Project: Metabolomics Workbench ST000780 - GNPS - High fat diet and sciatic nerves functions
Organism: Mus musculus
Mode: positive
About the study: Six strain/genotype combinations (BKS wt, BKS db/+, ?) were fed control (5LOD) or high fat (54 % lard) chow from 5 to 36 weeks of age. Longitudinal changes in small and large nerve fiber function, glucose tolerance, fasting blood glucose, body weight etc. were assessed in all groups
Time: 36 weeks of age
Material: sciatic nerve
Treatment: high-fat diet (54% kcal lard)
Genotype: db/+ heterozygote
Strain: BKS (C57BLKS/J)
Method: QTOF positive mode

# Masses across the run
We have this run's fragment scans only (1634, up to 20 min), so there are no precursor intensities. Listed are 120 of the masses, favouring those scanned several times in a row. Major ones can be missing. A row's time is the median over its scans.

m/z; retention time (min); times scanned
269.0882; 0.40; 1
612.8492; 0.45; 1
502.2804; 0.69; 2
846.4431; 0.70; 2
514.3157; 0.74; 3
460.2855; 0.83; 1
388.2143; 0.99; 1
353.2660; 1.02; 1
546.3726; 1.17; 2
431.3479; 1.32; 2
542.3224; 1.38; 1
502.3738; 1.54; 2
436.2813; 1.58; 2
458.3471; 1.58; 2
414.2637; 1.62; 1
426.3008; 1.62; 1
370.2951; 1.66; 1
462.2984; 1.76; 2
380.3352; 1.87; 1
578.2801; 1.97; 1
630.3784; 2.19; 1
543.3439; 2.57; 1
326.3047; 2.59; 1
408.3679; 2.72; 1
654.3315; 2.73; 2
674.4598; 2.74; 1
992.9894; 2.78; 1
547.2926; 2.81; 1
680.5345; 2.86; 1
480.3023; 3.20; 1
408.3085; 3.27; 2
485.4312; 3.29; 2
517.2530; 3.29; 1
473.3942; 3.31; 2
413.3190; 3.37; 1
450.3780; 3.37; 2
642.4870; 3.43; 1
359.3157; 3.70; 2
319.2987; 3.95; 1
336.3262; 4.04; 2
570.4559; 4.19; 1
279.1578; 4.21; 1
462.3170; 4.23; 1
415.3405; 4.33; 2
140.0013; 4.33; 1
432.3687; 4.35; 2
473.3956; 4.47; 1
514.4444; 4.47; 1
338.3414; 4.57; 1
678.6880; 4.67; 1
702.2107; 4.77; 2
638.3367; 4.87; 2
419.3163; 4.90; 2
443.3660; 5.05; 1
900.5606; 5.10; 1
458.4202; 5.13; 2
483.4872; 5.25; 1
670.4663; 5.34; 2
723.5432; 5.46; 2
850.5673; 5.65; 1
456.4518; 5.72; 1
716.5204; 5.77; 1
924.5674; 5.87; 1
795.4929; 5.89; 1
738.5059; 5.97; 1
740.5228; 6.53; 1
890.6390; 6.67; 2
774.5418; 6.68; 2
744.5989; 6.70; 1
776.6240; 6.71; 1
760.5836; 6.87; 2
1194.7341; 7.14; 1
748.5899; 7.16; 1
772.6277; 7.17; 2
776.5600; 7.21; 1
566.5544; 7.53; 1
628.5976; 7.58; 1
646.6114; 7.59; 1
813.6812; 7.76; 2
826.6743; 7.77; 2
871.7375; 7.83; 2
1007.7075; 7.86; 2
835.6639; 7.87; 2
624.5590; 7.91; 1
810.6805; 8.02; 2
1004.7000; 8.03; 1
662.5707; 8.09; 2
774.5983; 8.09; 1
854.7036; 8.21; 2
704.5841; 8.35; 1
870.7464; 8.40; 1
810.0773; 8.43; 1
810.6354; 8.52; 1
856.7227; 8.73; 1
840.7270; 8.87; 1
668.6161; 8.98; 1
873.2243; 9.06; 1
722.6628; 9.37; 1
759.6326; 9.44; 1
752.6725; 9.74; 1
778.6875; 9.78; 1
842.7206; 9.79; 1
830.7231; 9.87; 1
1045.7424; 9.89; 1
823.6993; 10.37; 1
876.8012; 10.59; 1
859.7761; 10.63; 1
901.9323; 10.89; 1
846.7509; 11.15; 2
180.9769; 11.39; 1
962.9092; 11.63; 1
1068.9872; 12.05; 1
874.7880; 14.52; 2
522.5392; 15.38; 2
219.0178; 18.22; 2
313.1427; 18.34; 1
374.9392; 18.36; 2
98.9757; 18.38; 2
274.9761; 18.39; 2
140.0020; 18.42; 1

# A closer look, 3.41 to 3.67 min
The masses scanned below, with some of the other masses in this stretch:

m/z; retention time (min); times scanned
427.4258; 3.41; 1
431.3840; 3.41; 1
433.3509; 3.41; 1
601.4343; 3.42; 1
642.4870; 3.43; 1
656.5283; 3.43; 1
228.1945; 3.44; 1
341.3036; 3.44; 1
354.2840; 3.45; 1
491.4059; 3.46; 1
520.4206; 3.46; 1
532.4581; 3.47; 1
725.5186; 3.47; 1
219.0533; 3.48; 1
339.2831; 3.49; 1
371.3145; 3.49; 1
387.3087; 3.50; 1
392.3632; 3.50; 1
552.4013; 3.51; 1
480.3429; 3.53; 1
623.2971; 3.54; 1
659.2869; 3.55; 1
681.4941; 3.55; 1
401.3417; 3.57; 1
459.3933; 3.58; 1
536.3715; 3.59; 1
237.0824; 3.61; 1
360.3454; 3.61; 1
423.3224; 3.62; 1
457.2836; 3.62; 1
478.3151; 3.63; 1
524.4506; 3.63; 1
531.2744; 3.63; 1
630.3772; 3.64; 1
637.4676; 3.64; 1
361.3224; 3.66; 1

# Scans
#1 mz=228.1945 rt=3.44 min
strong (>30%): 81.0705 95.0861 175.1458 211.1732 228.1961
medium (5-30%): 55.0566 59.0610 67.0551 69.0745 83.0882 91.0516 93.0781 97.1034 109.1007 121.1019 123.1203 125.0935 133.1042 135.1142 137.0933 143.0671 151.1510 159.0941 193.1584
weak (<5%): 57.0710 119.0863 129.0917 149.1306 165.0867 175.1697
The ion is C13H26NO2+. This scan alone may not settle the call.

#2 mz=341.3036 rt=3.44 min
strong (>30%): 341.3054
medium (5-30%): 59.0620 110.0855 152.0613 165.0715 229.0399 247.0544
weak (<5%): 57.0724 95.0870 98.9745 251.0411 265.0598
Tentative composition C21H41O3+. This spectrum alone may not be enough to confirm it.

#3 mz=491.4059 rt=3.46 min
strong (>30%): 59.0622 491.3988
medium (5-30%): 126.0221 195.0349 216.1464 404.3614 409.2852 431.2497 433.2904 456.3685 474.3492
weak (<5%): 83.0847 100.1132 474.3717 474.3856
Losses from the precursor: H2O + NH3 to 456.3685. Fragments with one fitting formula: 83.0847 C6H11+.

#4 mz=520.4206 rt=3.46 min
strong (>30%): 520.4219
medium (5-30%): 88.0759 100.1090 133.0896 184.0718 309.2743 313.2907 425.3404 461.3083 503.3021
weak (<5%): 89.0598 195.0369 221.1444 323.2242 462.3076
Fragments with one fitting formula: 89.0598 C4H9O2+, 88.0759 C4H10NO+. Commonly read as 89.0598 (polyethylene glycol unit), though other structures fit.

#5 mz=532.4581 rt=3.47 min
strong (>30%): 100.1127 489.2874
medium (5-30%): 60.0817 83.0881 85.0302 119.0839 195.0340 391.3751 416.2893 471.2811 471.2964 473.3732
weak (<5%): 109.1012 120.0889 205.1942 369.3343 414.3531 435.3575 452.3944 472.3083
Fragments with one fitting formula: 100.1127 C6H14N+, 60.0817 C3H10N+.

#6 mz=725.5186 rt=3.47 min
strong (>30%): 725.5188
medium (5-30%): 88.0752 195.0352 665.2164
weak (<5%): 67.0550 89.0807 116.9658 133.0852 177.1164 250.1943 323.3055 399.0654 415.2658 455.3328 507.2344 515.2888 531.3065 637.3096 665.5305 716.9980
Fragments with one fitting formula: 88.0752 C4H10NO+, 67.0550 C5H7+.

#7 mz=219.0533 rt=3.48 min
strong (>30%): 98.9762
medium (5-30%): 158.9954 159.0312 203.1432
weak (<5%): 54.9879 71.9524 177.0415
Reads as metal adduct ion. Estimated probability 0.60.

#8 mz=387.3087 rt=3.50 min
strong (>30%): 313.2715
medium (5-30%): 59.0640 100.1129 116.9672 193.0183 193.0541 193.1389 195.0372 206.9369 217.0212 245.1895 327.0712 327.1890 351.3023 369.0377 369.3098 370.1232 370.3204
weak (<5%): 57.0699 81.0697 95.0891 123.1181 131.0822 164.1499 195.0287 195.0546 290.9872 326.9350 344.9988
Tentative composition C22H43O5+. This scan alone may not settle the call.

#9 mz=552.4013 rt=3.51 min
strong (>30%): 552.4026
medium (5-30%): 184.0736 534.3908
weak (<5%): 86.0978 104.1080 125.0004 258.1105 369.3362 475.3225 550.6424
[M+H]+ of LPC 20:0, C28H58NO7P (rule-based lipid annotation). The spectrum gives chain length, not branching or attachment site.
Peak formulas, by exact mass: 552.4026: C28H59NO7P+ (precursor) | 534.3908: C28H57NO6P+ loss of H2O | 369.3362: C23H45O3+ loss of C5H14NO4P | 184.0736: C5H15NO4P+ | 125.0004: C2H6O4P+ | 104.1080: C5H14NO+

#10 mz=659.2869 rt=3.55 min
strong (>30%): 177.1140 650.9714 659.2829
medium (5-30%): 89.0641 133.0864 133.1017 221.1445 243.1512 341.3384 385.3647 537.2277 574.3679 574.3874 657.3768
Tentative composition C33H50NaO8P2+. Another ion of the same compound would help confirm this.

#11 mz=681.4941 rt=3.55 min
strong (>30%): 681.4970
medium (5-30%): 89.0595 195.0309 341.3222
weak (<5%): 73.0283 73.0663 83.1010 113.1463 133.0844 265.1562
Fragments with one fitting formula: 89.0595 C4H9O2+, 73.0283 C3H5O2+. Commonly read as 89.0595 (polyethylene glycol unit), though other structures fit.

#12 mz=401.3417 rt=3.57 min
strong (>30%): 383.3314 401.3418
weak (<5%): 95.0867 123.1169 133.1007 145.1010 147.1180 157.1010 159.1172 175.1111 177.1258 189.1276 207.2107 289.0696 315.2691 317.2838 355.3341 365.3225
The ion is C27H45O2+. Estimated probability 1.00. Likely class: Steroids and steroid derivatives.
Peak formulas, by exact mass: 401.3418: C27H45O2+ (precursor) | 383.3314: C27H43O+ loss of H2O | 365.3225: C27H41+ loss of 2 H2O | 175.1111: C12H15O+ | 157.1010: C12H13+ | 95.0867: C7H11+

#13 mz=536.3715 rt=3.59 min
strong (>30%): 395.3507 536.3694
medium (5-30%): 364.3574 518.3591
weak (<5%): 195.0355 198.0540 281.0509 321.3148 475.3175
Fragments are those of a lysophosphatidylethanolamine. Mass fits LPE 22:1, C27H54NO7P, as [M+H]+.
Peak formulas, by exact mass: 536.3694: C27H55NO7P+ (precursor) | 518.3591: C27H53NO6P+ loss of H2O | 395.3507: C25H47O3+ loss of C2H8NO4P | 364.3574: C24H46NO+ loss of C3H9O6P | 321.3148: C22H41O+

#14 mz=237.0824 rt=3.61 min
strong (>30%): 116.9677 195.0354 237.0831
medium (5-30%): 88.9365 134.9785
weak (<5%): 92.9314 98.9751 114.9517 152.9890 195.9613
Reads as inorganic or metal-containing ion. Estimated probability 0.93.

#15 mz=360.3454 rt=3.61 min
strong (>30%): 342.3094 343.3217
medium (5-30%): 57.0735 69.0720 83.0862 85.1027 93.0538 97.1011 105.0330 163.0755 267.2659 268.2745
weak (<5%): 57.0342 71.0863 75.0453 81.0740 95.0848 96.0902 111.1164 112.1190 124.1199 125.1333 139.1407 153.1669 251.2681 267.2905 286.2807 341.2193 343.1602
Tentative composition C21H46NO3+.

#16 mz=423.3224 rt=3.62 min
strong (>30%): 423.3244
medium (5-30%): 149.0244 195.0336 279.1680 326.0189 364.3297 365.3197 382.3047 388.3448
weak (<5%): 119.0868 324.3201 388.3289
The ion is C27H44NaO2+. Another ion of the same compound would help confirm this.

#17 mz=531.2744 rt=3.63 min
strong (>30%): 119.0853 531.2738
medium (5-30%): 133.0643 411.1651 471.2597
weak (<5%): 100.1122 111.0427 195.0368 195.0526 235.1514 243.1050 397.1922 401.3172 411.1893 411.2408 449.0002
Fragments with one fitting formula: 119.0853 C9H11+, 100.1122 C6H14N+.

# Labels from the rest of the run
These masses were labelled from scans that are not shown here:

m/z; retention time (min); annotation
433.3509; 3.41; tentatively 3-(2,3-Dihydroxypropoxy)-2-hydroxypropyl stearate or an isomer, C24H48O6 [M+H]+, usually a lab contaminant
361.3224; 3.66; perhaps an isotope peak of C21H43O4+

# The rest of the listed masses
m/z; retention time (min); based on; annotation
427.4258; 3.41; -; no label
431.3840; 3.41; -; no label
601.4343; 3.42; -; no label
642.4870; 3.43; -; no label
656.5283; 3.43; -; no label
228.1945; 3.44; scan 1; probably C13H26NO2+
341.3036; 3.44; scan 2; tentatively C21H41O3+
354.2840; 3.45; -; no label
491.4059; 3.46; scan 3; no label
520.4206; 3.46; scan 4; no label
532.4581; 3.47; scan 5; no label
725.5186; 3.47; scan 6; no label
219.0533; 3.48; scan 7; probably a metal adduct ion
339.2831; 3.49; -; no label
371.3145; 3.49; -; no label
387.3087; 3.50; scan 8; tentatively C22H43O5+
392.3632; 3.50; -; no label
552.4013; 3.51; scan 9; LPC 20:0, C28H58NO7P [M+H]+
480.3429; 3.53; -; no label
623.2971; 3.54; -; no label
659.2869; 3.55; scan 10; tentatively C33H50NaO8P2+
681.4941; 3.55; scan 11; no label
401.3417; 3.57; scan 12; C27H45O2+
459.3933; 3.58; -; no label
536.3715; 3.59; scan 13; LPE 22:1, C27H54NO7P [M+H]+
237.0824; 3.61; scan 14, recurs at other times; probably an inorganic or metal-containing ion (perhaps background, or a peak's tail)
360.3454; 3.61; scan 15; tentatively C21H46NO3+
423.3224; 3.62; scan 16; probably C27H44NaO2+
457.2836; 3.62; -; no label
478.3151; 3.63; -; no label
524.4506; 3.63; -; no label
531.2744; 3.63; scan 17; no label
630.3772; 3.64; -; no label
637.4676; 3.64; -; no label